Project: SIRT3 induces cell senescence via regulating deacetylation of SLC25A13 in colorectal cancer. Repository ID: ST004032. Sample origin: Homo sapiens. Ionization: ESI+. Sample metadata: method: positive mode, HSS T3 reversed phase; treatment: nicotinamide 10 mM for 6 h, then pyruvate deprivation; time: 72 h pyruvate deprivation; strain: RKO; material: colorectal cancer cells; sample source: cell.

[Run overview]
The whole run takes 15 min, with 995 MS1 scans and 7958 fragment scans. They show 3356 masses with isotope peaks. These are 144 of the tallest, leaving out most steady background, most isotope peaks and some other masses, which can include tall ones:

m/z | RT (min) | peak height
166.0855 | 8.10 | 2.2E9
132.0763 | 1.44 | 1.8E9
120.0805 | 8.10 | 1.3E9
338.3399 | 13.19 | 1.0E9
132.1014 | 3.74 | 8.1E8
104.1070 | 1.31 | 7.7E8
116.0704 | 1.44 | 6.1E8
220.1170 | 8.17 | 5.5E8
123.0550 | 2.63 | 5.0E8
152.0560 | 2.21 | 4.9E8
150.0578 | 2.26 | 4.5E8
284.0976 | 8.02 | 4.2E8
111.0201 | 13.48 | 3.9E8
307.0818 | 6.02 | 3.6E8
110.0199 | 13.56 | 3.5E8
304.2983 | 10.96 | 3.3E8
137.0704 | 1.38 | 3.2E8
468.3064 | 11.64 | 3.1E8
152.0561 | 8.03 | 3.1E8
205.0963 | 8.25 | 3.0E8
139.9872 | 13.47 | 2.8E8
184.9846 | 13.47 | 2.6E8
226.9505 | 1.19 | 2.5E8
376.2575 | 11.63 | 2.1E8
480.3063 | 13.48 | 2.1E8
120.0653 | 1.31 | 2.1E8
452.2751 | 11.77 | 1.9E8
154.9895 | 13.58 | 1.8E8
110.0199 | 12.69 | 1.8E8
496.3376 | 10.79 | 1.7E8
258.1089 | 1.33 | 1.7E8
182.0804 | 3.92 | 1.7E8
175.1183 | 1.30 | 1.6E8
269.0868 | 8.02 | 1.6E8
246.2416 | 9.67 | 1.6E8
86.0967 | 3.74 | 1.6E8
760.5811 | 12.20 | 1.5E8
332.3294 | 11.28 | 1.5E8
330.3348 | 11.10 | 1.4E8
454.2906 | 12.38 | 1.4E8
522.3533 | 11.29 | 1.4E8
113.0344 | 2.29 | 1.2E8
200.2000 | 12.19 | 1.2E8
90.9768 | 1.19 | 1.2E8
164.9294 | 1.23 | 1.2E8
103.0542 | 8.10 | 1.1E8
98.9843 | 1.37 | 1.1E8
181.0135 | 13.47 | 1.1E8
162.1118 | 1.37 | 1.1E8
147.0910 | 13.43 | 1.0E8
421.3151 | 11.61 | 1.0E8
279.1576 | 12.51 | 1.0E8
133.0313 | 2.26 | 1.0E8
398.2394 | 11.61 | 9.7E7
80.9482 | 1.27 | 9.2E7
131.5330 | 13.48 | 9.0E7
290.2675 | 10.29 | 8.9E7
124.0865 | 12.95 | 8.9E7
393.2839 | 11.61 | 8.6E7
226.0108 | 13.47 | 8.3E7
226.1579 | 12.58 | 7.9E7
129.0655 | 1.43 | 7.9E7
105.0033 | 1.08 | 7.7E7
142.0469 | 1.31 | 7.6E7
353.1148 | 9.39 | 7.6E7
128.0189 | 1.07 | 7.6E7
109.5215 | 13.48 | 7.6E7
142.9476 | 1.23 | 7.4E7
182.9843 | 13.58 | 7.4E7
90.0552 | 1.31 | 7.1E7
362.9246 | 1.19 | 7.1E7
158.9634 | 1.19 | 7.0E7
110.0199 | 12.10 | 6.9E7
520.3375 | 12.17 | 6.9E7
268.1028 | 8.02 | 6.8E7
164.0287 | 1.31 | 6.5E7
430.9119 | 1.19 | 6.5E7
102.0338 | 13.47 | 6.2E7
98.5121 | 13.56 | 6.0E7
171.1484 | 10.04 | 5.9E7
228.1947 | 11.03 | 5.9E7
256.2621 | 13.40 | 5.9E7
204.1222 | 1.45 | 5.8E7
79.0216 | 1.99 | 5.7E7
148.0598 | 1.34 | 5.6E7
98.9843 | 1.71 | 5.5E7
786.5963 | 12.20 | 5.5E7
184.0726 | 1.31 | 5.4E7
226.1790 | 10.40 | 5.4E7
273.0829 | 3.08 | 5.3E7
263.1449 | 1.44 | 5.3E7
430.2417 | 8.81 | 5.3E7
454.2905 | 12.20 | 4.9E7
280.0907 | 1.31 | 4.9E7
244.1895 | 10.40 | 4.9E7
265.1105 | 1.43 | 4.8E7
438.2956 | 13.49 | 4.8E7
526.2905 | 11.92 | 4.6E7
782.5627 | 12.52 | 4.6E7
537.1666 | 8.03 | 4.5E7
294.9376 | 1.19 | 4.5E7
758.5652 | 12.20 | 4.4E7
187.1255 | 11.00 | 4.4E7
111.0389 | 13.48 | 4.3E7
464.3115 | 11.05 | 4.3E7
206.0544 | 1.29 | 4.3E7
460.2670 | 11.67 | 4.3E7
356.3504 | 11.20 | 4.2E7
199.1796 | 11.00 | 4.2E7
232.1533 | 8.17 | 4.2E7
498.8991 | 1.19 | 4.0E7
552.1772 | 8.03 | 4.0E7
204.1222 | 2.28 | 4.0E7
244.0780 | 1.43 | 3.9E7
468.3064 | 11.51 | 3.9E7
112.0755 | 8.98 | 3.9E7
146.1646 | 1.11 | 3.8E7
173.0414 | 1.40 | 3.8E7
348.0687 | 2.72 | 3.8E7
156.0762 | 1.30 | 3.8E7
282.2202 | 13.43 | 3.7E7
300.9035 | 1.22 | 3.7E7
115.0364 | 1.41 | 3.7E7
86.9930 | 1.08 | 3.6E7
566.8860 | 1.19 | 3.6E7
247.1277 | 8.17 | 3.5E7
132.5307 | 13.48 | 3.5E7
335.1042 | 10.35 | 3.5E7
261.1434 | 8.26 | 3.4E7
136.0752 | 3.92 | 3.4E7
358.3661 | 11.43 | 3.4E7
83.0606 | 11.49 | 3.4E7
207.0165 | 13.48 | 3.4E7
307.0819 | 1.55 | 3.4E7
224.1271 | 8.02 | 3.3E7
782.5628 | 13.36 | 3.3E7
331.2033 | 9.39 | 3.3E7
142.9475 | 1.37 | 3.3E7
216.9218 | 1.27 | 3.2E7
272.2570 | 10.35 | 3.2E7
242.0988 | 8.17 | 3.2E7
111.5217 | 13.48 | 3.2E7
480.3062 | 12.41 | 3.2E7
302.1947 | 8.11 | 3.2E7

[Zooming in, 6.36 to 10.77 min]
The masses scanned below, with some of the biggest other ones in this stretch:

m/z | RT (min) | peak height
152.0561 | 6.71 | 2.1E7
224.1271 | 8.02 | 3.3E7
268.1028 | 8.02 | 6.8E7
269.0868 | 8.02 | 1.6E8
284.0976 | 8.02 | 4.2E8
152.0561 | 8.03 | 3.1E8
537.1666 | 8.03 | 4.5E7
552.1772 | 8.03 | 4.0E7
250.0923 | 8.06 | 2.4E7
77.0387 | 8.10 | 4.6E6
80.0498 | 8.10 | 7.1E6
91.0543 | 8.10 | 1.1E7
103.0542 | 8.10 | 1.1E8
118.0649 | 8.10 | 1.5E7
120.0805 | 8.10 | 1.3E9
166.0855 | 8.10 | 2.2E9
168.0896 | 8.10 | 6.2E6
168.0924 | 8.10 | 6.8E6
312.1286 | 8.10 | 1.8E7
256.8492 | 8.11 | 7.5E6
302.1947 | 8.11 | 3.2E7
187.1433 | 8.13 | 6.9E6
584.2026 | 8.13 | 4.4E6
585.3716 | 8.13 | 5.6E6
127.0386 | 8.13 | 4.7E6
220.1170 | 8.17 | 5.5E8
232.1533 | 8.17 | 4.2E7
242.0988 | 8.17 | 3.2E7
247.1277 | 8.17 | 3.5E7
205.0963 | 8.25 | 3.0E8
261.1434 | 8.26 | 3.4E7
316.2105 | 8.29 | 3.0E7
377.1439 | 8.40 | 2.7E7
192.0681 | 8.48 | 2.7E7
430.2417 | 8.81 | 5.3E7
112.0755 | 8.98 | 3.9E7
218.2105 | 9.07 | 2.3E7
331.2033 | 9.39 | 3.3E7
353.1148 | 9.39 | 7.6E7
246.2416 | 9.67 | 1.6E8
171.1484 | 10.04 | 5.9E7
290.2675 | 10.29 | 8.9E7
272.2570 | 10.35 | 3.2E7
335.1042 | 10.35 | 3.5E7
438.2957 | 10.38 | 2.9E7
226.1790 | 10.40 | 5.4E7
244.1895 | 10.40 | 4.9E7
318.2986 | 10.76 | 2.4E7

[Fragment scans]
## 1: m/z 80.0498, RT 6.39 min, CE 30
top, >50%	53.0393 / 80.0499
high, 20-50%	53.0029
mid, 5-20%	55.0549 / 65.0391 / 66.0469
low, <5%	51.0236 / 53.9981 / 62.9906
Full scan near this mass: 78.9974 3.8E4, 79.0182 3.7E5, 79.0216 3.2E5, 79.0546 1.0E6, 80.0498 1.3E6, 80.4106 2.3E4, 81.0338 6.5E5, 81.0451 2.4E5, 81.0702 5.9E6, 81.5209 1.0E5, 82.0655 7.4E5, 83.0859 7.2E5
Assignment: Neutral losses: HCN to 53.0393. By mass alone: 65.0391 C5H5+. No formula scored well. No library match.

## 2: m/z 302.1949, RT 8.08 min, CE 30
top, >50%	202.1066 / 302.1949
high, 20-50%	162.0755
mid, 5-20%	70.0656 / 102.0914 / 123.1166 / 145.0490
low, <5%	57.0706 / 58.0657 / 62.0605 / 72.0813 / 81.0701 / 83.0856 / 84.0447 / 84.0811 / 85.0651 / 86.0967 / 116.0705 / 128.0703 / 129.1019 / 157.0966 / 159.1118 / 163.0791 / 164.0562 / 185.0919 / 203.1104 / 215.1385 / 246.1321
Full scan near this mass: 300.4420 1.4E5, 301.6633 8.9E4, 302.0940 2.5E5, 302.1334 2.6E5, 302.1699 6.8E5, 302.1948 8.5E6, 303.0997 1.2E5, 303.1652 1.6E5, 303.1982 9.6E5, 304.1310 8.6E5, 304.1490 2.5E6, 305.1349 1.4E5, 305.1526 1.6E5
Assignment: [M+H]+ of C15H27NO5, probably CC1(C)CC(O)CC(C)(C)N1CCOC(=O)CCC(=O)O. (p = 0.72).
Ranked candidates for C15H27NO5 [M+H]+: CC1(C)CC(O)CC(C)(C)N1CCOC(=O)CCC(=O)O, p=0.72; other, p=0.28
Peak assignments: 70.0656 = C4H8N+; 84.0811 = C5H10N+ tetrahydropyridinium (piperidine type); 85.0651 = C5H9O+; 86.0967 = C5H12N+; 102.0914 = C5H12NO+; 116.0705 = C5H10NO2+; 123.1166 = C9H15+; 145.0490 = C6H9O4+ (*CCOC(=O)CCC(=O)O); 162.0755 = C6H12NO4+; 202.1066 = C9H16NO4+; 302.1949 = C15H28NO5+ (precursor)

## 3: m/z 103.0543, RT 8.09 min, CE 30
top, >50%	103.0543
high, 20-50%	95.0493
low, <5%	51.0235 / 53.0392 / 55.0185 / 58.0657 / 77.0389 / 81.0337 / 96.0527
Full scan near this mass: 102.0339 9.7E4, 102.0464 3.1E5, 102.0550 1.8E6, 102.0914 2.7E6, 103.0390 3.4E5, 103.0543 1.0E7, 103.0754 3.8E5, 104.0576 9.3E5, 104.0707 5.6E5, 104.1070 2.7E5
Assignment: Composition C8H7+; not identified further.

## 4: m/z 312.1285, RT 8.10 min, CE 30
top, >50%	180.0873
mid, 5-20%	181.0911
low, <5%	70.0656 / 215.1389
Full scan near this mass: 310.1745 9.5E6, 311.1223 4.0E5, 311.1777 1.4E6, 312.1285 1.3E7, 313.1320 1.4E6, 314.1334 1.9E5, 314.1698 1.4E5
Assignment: Likely formula C12H17N5O5 ([M+H]+, ion C12H18N5O5+). (p = 0.83). Class: Purine nucleosides.
Ranked candidates for C12H17N5O5 [M+H]+: N2,N2-Dimethylguanosine, CN(C)c1nc2c(ncn2C2OC(CO)C(O)C2O)c(=O)[nH]1, p=0.23; CCNc1nc2c(=O)[nH]cnc2n1C1OC(CO)C(O)C1O, p=0.04; other, p=0.73
Peak assignments: 180.0873 = C7H10N5O+

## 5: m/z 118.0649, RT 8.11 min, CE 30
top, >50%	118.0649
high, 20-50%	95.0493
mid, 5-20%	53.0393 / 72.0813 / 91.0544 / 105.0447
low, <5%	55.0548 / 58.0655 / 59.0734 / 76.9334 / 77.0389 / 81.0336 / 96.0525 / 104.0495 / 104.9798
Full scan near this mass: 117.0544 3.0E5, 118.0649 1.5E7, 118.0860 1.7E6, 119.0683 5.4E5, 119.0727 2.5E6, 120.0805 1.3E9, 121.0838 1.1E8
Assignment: Composition C8H8N+; not identified further.

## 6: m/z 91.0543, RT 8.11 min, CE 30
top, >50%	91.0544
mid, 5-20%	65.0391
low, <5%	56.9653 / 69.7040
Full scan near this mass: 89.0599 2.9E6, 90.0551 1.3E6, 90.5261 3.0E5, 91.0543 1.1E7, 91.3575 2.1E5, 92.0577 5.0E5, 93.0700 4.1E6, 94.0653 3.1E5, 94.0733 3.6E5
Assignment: Elutes with scan 5, whose fragments include this mass, so it may be a piece broken off in the ion source. Going by this scan only: Best ion formula, uncertain: C7H7+. (p = 0.77).
Peak assignments: 65.0391 = C5H5+ (loss of C2H2); 91.0544 = C7H7+ (precursor)

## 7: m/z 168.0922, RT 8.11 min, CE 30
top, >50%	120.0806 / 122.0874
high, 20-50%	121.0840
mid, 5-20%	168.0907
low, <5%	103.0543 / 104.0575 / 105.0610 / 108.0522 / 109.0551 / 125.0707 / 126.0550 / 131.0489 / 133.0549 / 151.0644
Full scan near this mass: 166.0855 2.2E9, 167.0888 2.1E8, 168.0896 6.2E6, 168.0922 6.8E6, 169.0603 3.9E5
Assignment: Composition C9H12NO2+; not identified further. The selected precursor is its M+2 isotope peak.

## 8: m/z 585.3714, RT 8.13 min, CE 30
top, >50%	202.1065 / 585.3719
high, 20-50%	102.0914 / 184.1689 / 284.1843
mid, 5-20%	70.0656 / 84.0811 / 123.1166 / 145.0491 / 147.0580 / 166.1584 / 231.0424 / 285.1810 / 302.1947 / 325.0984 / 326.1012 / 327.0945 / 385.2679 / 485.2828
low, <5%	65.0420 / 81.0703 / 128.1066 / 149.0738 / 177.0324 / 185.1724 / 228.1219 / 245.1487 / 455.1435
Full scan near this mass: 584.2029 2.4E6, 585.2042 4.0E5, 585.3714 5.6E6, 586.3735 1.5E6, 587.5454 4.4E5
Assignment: By mass alone: 166.1584 C11H20N+, 128.1066 C7H14NO+, 123.1166 C9H15+, 102.0914 C5H12NO+, 84.0811 C5H10N+, 81.0703 C6H9+, 70.0656 C4H8N+. Often a marker: 84.0811 (lysine or pipecolate immonium); isomers are possible. No formula scored well. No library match.

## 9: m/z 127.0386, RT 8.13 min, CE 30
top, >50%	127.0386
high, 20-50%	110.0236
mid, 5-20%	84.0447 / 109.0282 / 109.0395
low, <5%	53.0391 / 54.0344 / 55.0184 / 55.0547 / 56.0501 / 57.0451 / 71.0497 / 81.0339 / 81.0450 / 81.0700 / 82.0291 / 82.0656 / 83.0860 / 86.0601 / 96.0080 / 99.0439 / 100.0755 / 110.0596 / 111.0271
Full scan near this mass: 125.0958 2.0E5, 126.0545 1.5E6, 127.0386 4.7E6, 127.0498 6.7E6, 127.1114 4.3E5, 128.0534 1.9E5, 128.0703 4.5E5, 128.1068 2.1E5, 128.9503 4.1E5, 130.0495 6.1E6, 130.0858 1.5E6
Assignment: Composition C6H7O3+; not identified further. The spectrum may be mixed.

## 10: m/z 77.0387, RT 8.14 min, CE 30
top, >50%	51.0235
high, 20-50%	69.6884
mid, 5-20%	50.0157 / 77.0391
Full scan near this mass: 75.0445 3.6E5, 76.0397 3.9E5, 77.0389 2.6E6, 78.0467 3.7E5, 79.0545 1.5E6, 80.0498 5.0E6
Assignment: Comes out with scan 3, which has this ion among its fragments, so it may be a piece formed before the scan. From this scan alone: Best ion formula, uncertain: C6H5+. (p = 0.89).
Peak assignments: 50.0157 = C4H2+•; 51.0235 = C4H3+ (loss of C2H2); 77.0391 = C6H5+ (precursor)

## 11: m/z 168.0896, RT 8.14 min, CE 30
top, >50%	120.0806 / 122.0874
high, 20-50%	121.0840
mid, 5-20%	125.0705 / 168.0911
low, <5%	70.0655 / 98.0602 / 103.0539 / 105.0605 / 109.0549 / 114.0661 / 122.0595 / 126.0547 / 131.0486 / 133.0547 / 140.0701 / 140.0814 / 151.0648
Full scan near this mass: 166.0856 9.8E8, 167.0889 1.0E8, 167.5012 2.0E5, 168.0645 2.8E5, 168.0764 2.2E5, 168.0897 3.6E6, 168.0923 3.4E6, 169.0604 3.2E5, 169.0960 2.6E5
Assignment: By mass alone: 125.0705 C6H9N2O+, 120.0806 C8H10N+. Often a marker: 120.0806 (phenylalanine immonium); isomers are possible. No formula scored well. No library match. The spectrum may be mixed.

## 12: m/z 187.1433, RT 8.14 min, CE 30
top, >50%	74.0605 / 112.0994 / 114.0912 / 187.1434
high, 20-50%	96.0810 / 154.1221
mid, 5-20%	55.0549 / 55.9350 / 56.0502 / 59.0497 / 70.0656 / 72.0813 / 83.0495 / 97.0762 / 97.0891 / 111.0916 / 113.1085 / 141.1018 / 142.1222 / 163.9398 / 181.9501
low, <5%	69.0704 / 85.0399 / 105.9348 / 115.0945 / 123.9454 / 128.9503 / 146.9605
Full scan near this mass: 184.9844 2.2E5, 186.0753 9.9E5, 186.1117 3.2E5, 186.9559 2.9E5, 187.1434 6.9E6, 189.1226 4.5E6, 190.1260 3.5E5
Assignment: Likely formula C9H18N2O2 ([M+H]+, ion C9H19N2O2+). (p = 0.88).
Ranked candidates for C9H18N2O2 [M+H]+: CC1(C)CC(=NO)CC(C)(C)N1O, p=0.25; 5-ethyl-3-hydroxy-2,2,4,4-tetramethyl-1-oxidoimidazol-1-ium, CCC1=[N+]([O-])C(C)(C)N(O)C1(C)C, p=0.11; 3-hydroxy-2,2,4,4,6-pentamethyl-1-oxido-5H-pyrimidin-1-ium, CC1=[N+]([O-])C(C)(C)N(O)C(C)(C)C1, p=0.07; CC1=[N+]([O-])C(C)C(C)N(O)C1(C)C, p=0.05; other, p=0.52
Peak assignments: 55.0549 = C4H7+; 56.0502 = C3H6N+; 59.0497 = C3H7O+; 70.0656 = C4H8N+; 72.0813 = C4H10N+; 74.0605 = C3H8NO+; 83.0495 = C5H7O+; 96.0810 = C6H10N+ (loss of C3H9NO2); 97.0762 = C5H9N2+ (loss of C4H10O2); 111.0916 = C6H11N2+ (loss of C3H8O2); 114.0912 = C6H12NO+ (loss of C3H7NO); 141.1018 = C7H13N2O+ (loss of C2H6O); 142.1222 = C8H16NO+ (loss of CH3NO); 187.1434 = C9H19N2O2+ (precursor)

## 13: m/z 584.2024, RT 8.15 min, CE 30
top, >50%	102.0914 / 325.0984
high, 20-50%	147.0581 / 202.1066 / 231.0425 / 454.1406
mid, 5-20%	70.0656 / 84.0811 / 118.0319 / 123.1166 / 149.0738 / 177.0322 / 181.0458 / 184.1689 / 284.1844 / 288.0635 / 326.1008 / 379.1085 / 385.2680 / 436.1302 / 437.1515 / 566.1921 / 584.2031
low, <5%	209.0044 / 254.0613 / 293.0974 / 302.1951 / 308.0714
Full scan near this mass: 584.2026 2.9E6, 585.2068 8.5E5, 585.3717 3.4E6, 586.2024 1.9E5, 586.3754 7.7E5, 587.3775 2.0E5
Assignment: By mass alone: 123.1166 C9H15+, 102.0914 C5H12NO+, 84.0811 C5H10N+, 70.0656 C4H8N+. Formula candidates: C29H34N3O8S+, score 0.08. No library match.

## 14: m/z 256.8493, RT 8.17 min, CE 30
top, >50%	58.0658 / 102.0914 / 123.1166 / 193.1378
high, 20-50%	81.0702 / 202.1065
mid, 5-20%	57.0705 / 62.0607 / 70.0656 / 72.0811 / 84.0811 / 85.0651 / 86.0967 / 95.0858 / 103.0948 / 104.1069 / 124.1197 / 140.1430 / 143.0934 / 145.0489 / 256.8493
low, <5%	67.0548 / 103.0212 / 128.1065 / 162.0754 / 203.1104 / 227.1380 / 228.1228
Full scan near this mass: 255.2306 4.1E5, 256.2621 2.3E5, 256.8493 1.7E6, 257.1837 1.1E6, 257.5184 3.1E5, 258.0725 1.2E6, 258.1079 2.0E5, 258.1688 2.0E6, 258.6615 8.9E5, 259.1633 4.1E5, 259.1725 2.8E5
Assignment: Reads as multiply charged ion. This ion alone may not settle the call. (p = 0.90)

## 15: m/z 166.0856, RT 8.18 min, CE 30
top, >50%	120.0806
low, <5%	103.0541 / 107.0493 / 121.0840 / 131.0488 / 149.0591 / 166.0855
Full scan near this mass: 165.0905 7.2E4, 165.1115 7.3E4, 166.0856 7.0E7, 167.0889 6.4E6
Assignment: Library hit: Phenylalanine; C9H11NO2; [M+H]+; NC(Cc1ccccc1)C(=O)O. (Organic acids and derivatives > Carboxylic acids and derivatives).
Peak assignments: 103.0541 = C8H7+ (loss of CH5NO2); 107.0493 = C7H7O+ (loss of C2H5NO); 120.0806 = C8H10N+ (loss of CH2O2); 131.0488 = C9H7O+ (loss of H2O + NH3); 149.0591 = C9H9O2+ (loss of NH3); 166.0855 = C9H12NO2+ (precursor)

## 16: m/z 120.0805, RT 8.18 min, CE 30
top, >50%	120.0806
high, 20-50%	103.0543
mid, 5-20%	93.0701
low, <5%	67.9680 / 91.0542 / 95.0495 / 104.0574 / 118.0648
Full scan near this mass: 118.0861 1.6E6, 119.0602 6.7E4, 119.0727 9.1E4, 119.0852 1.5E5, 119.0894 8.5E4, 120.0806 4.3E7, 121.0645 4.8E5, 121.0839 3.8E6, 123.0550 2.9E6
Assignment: Appears at about the same time as scan 15, whose fragments include this mass, so it may be a piece formed before the scan. From this scan alone: Composition C8H10N+; not identified further. May be an in-source fragment. (p = 1.00).
Peak assignments: 91.0542 = C7H7+ (loss of CH3N); 93.0701 = C7H9+ (loss of HCN); 103.0543 = C8H7+ (loss of NH3); 120.0806 = C8H10N+ (precursor)

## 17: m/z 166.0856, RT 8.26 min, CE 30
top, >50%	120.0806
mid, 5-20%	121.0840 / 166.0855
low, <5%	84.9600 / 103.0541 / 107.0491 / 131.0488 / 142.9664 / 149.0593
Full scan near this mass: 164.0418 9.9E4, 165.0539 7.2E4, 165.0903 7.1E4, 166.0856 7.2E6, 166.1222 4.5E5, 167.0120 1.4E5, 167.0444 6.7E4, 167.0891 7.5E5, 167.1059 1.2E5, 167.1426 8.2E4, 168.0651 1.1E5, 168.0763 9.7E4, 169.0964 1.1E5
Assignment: [M+H]+, C9H11NO2, NC(Cc1ccccc1)C(=O)O, Phenylalanine [level 2]. Class: Organic acids and derivatives / Carboxylic acids and derivatives.
Peak assignments: 103.0541 = C8H7+ (loss of CH5NO2); 107.0491 = C7H7O+ (loss of C2H5NO); 120.0806 = C8H10N+ (loss of CH2O2); 131.0488 = C9H7O+ (loss of H2O + NH3); 149.0593 = C9H9O2+ (loss of NH3); 166.0855 = C9H12NO2+ (precursor)

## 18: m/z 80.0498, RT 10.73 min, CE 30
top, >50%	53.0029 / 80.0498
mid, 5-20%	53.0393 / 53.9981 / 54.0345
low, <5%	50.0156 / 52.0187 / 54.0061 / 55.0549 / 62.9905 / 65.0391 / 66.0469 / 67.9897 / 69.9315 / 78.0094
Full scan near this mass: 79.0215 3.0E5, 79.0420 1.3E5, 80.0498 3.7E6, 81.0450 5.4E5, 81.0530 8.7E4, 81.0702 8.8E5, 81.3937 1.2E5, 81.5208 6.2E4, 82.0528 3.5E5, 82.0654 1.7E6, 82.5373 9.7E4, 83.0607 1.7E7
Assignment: Neutral losses: HCN to 53.0393. By mass alone: 65.0391 C5H5+. No formula scored well. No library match.

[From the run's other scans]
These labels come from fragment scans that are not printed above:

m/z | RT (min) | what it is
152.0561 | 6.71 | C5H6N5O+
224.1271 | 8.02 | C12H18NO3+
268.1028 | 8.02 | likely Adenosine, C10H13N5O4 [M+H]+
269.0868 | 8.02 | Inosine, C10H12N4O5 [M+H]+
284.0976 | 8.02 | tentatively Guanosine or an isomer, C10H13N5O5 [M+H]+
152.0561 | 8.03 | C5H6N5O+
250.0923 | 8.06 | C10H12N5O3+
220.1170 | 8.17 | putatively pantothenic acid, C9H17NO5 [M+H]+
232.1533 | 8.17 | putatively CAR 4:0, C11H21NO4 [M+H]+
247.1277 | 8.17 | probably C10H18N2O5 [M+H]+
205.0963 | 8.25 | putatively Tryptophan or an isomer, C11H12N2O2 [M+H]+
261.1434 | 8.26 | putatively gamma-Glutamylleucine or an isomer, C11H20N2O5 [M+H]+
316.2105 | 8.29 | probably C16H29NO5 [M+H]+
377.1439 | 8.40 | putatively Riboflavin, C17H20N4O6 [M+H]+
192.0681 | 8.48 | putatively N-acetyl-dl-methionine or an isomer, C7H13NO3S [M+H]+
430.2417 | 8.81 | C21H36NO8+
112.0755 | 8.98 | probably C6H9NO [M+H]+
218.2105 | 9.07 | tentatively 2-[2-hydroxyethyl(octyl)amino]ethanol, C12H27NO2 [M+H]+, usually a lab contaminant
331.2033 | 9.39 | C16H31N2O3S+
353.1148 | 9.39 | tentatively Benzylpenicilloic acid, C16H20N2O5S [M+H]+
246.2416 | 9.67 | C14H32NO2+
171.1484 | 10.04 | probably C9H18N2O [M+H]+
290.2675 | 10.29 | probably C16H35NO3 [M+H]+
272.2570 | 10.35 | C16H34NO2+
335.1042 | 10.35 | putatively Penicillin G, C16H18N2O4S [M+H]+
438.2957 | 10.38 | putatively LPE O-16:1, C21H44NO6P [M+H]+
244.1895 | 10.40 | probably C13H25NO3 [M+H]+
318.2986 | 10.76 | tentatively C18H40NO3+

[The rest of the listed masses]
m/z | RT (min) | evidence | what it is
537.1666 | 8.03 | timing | probably [2M+H]+ of the molecule that gives 269.0868 (Inosine)
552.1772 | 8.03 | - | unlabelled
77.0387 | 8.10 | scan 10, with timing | C6H5+, probably an in-source fragment of the molecule that gives 103.0542 (C8H7+)
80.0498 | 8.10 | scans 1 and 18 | unlabelled
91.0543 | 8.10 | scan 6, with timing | C7H7+, probably an in-source fragment of the molecule that gives 118.0649 (C8H8N+)
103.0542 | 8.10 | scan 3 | probably C8H7+
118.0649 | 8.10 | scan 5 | probably C8H8N+
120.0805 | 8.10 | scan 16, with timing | C8H10N+, probably an in-source fragment of the molecule that gives 166.0855 (putatively Phenylalanine)
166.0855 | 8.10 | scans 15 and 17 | putatively Phenylalanine, C9H11NO2 [M+H]+
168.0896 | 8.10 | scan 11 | unlabelled
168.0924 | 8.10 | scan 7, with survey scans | probably an isotope peak of 166.0855
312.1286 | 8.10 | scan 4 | probably C12H17N5O5 [M+H]+
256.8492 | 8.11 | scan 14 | probably a multiply charged ion
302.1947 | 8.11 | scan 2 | likely CC1(C)CC(O)CC(C)(C)N1CCOC(=O)CCC(=O)O, C15H27NO5 [M+H]+, usually a lab contaminant
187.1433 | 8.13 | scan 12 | probably C9H18N2O2 [M+H]+
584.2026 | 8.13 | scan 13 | unlabelled
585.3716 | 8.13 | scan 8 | unlabelled
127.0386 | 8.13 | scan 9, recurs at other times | probably C6H7O3+ (the spectrum may be mixed) (perhaps background, or a peak's tail)
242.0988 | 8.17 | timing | probably [M+Na]+ of the molecule that gives 220.1170 (putatively pantothenic acid)
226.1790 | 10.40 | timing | probably [M+H-H2O]+ of the molecule that gives 244.1895 (C13H25NO3)

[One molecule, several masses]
- At 8.02 min, 2 masses probably come from one molecule, Inosine (C10H12N4O5): 269.0868 [M+H]+ and 537.1666 [2M+H]+.
- At 8.10 min, 2 masses probably come from one molecule, putatively Phenylalanine (C9H11NO2): 166.0855 [M+H]+ and 120.0805 fragment.
- At 8.17 min, 2 masses probably come from one molecule, putatively pantothenic acid (C9H17NO5): 220.1170 [M+H]+ and 242.0988 [M+Na]+.
- At 10.40 min, 2 masses probably come from one molecule, C13H25NO3: 244.1895 [M+H]+ and 226.1790 [M+H-H2O]+.